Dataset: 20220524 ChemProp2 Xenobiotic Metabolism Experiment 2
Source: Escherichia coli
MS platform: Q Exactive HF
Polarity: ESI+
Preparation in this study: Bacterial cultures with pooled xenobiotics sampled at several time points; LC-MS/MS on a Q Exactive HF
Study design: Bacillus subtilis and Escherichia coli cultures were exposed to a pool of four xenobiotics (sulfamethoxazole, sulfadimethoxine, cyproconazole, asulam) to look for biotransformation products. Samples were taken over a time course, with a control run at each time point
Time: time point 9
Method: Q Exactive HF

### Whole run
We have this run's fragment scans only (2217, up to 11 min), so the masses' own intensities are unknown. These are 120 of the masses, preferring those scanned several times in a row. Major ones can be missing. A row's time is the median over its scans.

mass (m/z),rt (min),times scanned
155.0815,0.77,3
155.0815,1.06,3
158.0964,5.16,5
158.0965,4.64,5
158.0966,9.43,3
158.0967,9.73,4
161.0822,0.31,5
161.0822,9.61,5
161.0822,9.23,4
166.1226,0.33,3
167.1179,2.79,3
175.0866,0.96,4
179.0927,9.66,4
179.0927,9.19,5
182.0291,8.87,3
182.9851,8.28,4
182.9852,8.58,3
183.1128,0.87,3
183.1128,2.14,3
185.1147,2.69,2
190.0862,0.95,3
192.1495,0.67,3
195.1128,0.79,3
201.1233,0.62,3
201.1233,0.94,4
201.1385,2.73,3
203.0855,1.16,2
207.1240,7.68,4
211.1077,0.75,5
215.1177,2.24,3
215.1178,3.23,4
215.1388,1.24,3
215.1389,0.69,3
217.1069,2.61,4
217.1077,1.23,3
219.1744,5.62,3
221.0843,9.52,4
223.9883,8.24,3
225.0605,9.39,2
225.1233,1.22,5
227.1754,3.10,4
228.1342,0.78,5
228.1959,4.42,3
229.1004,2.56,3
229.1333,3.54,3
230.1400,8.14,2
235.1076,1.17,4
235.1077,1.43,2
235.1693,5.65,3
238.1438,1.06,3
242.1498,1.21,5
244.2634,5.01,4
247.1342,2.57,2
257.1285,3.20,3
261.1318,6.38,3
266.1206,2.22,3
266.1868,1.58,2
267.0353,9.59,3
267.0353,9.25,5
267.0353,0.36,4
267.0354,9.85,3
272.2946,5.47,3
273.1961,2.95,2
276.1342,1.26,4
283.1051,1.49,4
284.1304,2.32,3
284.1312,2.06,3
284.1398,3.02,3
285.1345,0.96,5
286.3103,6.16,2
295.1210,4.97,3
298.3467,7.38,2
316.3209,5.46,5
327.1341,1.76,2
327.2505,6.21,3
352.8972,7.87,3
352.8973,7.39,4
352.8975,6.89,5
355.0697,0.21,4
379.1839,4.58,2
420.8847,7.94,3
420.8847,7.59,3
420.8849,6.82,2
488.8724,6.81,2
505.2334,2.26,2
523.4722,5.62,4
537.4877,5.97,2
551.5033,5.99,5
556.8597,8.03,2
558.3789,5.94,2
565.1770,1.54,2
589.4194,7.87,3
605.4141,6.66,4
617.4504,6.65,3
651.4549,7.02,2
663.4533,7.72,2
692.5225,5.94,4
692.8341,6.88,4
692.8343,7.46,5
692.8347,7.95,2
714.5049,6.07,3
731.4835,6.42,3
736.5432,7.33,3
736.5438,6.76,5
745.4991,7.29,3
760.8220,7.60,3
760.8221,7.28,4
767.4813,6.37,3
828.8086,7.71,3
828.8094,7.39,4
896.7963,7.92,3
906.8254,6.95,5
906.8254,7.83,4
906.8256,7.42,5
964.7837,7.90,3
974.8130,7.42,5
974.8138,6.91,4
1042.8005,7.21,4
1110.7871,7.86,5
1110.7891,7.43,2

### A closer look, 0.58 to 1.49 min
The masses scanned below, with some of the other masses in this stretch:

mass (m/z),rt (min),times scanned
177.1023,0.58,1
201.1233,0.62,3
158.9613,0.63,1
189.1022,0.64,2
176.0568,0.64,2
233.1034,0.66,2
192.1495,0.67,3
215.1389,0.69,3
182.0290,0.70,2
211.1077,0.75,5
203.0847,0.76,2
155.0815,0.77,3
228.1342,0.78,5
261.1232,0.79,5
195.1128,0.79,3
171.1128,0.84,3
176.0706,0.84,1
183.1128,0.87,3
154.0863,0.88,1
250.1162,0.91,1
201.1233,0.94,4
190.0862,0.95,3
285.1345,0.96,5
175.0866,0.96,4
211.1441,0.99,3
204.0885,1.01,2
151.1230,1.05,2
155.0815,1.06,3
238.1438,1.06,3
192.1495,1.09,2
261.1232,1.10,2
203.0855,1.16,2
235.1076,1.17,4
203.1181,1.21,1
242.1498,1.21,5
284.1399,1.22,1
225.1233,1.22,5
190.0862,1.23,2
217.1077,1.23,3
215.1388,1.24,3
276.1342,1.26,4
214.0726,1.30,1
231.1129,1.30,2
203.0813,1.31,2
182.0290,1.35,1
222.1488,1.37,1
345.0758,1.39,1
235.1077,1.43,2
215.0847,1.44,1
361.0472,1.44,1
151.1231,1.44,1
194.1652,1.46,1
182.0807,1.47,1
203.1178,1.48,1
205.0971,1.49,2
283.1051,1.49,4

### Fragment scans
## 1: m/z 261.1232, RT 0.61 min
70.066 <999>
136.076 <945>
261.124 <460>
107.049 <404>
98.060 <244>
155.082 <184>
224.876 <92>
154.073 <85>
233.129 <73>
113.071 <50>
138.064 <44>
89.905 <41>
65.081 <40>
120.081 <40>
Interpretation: [M+H]+, C14H16N2O3, C1(=O)C(Cc2ccc(O)cc2)N=C(O)C2CCCN12, cyclo(tyrosyl-prolyl) [level 2]

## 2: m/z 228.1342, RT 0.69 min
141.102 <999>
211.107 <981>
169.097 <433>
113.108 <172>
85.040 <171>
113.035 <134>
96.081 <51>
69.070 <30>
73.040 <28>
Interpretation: C10H18N3O3+; most likely C10H17N3O3 as [M+H]+. No structure assigned. Estimated probability 0.90.
Structure candidates for C10H17N3O3 [M+H]+, most likely first: 0.39 Cordycedipeptide A, CCC(C)C1NC(=O)C(CC(N)=O)NC1=O | 0.20 CC(C)CC1NC(=O)C(CC(N)=O)NC1=O | 0.41 other

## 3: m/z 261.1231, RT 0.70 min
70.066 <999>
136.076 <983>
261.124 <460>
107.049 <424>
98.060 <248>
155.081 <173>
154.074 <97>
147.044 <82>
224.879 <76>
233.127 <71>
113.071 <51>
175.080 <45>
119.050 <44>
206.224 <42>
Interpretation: Fragments: 136.076 C8H10NO+, 70.066 C4H8N+. cyclo(tyrosyl-prolyl), C14H16N2O3, [M+H]+, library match (level 2). SMILES O=C1C(Cc2ccc(O)cc2)N=C(O)C2CCCN12

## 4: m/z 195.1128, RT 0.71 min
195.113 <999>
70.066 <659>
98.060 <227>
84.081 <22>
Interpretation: Ion formula C10H15N2O2+; adduct and structure open. Estimated probability 0.99.

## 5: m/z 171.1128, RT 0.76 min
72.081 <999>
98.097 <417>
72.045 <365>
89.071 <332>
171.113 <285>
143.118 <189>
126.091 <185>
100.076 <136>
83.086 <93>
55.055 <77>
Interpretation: Assigned product ions: 143.118 C7H15N2O+, 126.091 C7H12NO+, 98.097 C6H12N+, 89.071 C3H9N2O+, 72.081 C4H10N+, 72.045 C3H6NO+. Ion formula C8H15N2O2+; adduct and structure open. Estimated probability 1.00. Class: Carboxylic acids and derivatives.

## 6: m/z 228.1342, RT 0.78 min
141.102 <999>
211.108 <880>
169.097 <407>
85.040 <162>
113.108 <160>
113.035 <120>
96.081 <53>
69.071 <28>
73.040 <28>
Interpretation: C10H18N3O3+; most likely C10H17N3O3 as [M+H]+. No structure assigned. Estimated probability 0.90. Class: Carboxylic acids and derivatives.
Structure candidates for C10H17N3O3 [M+H]+, most likely first: 0.39 Cordycedipeptide A, CCC(C)C1NC(=O)C(CC(N)=O)NC1=O | 0.20 CC(C)CC1NC(=O)C(CC(N)=O)NC1=O | 0.41 other

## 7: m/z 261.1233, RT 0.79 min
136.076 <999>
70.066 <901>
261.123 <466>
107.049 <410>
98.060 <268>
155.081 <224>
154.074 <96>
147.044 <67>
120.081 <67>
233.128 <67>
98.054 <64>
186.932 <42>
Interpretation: Level 2: cyclo(tyrosyl-prolyl) | C14H16N2O3 | [M+H]+ | O=C1C(Cc2ccc(O)cc2)N=C(O)C2CCCN12

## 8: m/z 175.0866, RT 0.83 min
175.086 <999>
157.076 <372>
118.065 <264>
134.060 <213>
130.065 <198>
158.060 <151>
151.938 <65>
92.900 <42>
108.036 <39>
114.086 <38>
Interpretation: Fragment formulas: 157.076 C10H9N2+, 134.060 C8H8NO+, 130.065 C9H8N+, 118.065 C8H8N+. Ion formula C10H11N2O+; adduct and structure open. Possibly formed in the source. Estimated probability 1.00.

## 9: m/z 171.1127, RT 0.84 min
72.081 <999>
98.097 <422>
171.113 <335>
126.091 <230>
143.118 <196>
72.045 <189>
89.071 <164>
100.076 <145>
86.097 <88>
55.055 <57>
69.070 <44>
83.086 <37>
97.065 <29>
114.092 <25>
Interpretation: Assigned product ions: 143.118 C7H15N2O+, 126.091 C7H12NO+, 98.097 C6H12N+, 89.071 C3H9N2O+, 72.081 C4H10N+, 72.045 C3H6NO+. Ion formula C8H15N2O2+; adduct and structure open. Estimated probability 1.00.

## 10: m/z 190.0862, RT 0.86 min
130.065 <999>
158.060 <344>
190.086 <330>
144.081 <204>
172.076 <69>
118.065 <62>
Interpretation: Fragment formulas: 172.076 C11H10NO+, 158.060 C10H8NO+, 144.081 C10H10N+, 130.065 C9H8N+, 118.065 C8H8N+. C11H12NO2+; most likely C11H11NO2 as [M+H]+. No structure assigned. Estimated probability 0.88. Class: Indoles and derivatives.
Structure candidates for C11H11NO2 [M+H]+, most likely first: 0.19 2-hydroxy-3-(1H-indol-3-yl)propanal, O=CC(O)Cc1c[nH]c2ccccc12 | 0.05 2-hydroxy-3-(1H-indol-2-yl)propanal, O=CC(O)Cc1cc2ccccc2[nH]1 | 0.76 other

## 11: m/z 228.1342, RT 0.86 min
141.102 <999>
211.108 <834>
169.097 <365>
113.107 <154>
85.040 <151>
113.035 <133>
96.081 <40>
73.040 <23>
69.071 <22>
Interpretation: C10H18N3O3+; most likely C10H17N3O3 as [M+H]+. No structure assigned. Estimated probability 0.90. Class: Carboxylic acids and derivatives.
Structure candidates for C10H17N3O3 [M+H]+, most likely first: 0.39 Cordycedipeptide A, CCC(C)C1NC(=O)C(CC(N)=O)NC1=O | 0.20 CC(C)CC1NC(=O)C(CC(N)=O)NC1=O | 0.41 other

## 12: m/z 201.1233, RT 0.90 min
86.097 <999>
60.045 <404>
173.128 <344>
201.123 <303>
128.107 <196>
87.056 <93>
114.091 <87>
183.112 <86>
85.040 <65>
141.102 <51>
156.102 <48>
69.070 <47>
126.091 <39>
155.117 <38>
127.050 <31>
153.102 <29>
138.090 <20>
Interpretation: C9H17N2O3+; most likely C9H16N2O3 as [M+H]+. No structure assigned. Estimated probability 0.90. Class: Carboxylic acids and derivatives.

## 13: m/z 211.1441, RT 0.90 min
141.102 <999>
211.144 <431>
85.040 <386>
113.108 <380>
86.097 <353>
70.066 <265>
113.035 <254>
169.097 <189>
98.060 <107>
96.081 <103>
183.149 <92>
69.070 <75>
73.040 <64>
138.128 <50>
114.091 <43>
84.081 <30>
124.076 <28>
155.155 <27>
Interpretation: Ion formula C11H19N2O2+; adduct and structure open. Estimated probability 1.00. Class: Carboxylic acids and derivatives.

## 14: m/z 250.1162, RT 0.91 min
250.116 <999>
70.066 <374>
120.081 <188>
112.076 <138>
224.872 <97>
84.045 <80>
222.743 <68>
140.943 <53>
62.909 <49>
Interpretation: C10H17N3NaO3+; most likely C10H17N3O3 as [M+Na]+. No structure assigned. Estimated probability 0.84. Class: Carboxylic acids and derivatives. Another ion of the same compound would help confirm this.

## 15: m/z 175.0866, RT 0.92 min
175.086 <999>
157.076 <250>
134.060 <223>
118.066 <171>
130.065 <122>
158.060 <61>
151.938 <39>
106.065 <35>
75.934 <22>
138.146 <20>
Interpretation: Ion formula C10H11N2O+; adduct and structure open. Possibly formed in the source. Estimated probability 1.00.

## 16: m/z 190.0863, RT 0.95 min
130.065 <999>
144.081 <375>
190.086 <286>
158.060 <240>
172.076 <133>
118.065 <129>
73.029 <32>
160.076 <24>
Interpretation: C11H12NO2+; most likely C11H11NO2 as [M+H]+. No structure assigned. Estimated probability 0.90. Class: Indoles and derivatives.
Structure candidates for C11H11NO2 [M+H]+, most likely first: 0.20 2-hydroxy-3-(1H-indol-3-yl)propanal, O=CC(O)Cc1c[nH]c2ccccc12 | 0.05 2-hydroxy-3-(1H-indol-2-yl)propanal, O=CC(O)Cc1cc2ccccc2[nH]1 | 0.75 other

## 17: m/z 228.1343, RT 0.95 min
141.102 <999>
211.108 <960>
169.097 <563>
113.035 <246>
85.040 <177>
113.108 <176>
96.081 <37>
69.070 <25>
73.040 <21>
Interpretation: C10H18N3O3+; most likely C10H17N3O3 as [M+H]+. No structure assigned. Estimated probability 0.90.
Structure candidates for C10H17N3O3 [M+H]+, most likely first: 0.39 Cordycedipeptide A, CCC(C)C1NC(=O)C(CC(N)=O)NC1=O | 0.20 CC(C)CC1NC(=O)C(CC(N)=O)NC1=O | 0.41 other

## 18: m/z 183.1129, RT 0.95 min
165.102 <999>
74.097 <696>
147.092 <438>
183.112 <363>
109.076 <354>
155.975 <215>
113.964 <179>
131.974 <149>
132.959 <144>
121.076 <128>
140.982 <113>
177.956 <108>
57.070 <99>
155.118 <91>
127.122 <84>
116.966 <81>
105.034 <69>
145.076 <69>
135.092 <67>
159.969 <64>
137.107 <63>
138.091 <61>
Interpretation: Tentative composition C9H15N2O2+. Estimated probability 0.76.

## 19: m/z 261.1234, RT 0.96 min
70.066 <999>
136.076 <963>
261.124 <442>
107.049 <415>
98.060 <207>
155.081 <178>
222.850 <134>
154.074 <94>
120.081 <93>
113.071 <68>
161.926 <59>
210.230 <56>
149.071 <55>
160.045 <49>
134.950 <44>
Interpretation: Fragments: 136.076 C8H10NO+, 70.066 C4H8N+. Putatively cyclo(tyrosyl-prolyl) (C14H16N2O3, [M+H]+): O=C1C(Cc2ccc(O)cc2)N=C(O)C2CCCN12. (Organic acids and derivatives / Carboxylic acids and derivatives)

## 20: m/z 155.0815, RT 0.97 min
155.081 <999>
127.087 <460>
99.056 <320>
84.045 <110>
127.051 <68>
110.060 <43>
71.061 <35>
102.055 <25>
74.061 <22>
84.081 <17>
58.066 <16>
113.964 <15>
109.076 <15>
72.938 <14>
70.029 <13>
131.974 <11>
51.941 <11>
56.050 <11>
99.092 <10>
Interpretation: Ion formula C7H11N2O2+; adduct and structure open. Estimated probability 0.99.

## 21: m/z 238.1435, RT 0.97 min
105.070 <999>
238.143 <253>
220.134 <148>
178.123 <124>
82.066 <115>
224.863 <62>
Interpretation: C13H20NO3+; most likely C13H19NO3 as [M+H]+. No structure assigned. Estimated probability 0.93.

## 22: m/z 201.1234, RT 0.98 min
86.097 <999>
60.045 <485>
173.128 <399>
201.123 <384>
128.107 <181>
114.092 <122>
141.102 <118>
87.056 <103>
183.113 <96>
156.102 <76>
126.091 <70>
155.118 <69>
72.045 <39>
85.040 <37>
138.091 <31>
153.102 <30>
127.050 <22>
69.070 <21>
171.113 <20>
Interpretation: C9H17N2O3+; most likely C9H16N2O3 as [M+H]+. No structure assigned. Estimated probability 0.90. Class: Carboxylic acids and derivatives.

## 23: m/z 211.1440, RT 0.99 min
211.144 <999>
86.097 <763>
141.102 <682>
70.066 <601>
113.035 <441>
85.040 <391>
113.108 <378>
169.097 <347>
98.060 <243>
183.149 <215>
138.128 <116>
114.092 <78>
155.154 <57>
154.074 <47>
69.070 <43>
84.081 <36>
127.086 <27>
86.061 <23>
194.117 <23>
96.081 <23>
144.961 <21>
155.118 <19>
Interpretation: Assigned ions: 141.102 C7H13N2O+, 86.097 C5H12N+. C11H19N2O2+; most likely C11H18N2O2 as [M+H]+. No structure assigned. Estimated probability 0.97. Class: Carboxylic acids and derivatives.
Structure candidates for C11H18N2O2 [M+H]+, most likely first: 0.22 Cyclo(proline-leucine), CC(C)CC1NC(=O)C2CCCN2C1=O | 0.78 other

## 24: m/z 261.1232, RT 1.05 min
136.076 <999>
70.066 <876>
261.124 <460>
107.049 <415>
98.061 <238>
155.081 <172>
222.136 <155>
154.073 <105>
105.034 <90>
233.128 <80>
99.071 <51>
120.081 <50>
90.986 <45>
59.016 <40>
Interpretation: Assigned product ions: 136.076 C8H10NO+, 107.049 C7H7O+, 98.061 C5H8NO+, 70.066 C4H8N+. [M+H]+ of cyclo(tyrosyl-prolyl) (C14H16N2O3); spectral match. O=C1C(Cc2ccc(O)cc2)N=C(O)C2CCCN12. Compound class: Organic acids and derivatives / Carboxylic acids and derivatives.

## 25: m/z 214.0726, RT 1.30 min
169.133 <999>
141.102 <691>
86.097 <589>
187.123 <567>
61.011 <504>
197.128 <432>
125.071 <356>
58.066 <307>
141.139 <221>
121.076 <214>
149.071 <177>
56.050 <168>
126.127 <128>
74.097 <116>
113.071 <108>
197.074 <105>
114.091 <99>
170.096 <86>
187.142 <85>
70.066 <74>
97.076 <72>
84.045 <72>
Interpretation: Tentative composition C9H13N2O2S+. What was isolated is the M+1 isotope of that ion.

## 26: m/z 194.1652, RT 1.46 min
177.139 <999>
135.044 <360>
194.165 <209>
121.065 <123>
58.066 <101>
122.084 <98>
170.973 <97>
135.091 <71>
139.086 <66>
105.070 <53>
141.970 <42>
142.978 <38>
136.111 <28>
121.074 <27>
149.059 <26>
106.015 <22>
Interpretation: Tentative composition C11H20N3+. The call may need more than this one scan. Estimated probability 0.84.

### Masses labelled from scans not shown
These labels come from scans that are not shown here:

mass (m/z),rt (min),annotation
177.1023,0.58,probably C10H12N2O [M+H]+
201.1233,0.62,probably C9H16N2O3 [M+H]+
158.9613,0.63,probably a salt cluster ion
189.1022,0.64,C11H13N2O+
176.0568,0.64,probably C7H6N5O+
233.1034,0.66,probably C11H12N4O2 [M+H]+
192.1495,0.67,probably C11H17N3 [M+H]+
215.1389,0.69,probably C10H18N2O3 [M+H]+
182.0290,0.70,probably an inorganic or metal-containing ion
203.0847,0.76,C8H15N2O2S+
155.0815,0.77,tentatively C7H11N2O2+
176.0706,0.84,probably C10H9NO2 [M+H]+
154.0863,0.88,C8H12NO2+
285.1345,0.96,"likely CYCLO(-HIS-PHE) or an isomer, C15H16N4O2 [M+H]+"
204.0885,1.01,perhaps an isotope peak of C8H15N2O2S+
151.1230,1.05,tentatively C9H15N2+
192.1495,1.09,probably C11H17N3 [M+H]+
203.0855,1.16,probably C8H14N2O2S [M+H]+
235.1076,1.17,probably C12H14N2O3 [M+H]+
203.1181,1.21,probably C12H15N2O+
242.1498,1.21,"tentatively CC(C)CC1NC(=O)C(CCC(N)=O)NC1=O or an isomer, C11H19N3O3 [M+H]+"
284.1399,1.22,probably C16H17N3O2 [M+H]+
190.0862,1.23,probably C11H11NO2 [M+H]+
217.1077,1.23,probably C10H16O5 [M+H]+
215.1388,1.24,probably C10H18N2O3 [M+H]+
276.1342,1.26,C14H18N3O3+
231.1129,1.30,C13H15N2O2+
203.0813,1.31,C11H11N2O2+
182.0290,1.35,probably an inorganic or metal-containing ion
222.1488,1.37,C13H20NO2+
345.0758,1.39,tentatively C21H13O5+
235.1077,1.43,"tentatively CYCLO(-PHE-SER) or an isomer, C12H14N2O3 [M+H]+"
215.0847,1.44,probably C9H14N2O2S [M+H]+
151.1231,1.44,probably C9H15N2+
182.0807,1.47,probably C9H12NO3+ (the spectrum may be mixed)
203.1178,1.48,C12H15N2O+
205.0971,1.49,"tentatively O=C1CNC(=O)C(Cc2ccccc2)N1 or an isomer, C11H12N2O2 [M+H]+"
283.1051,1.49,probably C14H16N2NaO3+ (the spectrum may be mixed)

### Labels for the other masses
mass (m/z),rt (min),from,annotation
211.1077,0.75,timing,probably [M+H-NH3]+ of the molecule that gives 228.1342 (C10H17N3O3)
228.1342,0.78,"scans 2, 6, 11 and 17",probably C10H17N3O3 [M+H]+
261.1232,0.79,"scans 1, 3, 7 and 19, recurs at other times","putatively cyclo(tyrosyl-prolyl), C14H16N2O3 [M+H]+ (perhaps background, or a peak's tail)"
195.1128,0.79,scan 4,C10H15N2O2+
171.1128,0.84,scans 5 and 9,C8H15N2O2+
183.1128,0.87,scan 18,tentatively C9H15N2O2+
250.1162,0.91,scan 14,probably C10H17N3O3 [M+Na]+
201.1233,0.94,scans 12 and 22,probably C9H16N2O3 [M+H]+
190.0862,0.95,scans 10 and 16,probably C11H11NO2 [M+H]+
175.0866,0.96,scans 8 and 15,C10H11N2O+
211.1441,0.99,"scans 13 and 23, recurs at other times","probably C11H18N2O2 [M+H]+ (perhaps background, or a peak's tail)"
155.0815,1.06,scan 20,C7H11N2O2+
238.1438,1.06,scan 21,probably C13H19NO3 [M+H]+
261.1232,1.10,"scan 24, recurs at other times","putatively cyclo(tyrosyl-prolyl), C14H16N2O3 [M+H]+ (perhaps background, or a peak's tail)"
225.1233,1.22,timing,probably [M+H-NH3]+ of the molecule that gives 242.1498 (tentatively CC(C)CC1NC(=O)C(CCC(N)=O)NC1=O or an isomer)
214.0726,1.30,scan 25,perhaps an isotope peak of C9H13N2O2S+
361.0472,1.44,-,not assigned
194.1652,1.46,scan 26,tentatively C11H20N3+

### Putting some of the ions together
- At 0.78 min, 2 masses probably come from one molecule, C10H17N3O3: 228.1342 [M+H]+ and 211.1077 [M+H-NH3]+.
- At 1.21 min, 2 masses probably come from one molecule, tentatively CC(C)CC1NC(=O)C(CCC(N)=O)NC1=O or an isomer (C11H19N3O3): 242.1498 [M+H]+ and 225.1233 [M+H-NH3]+.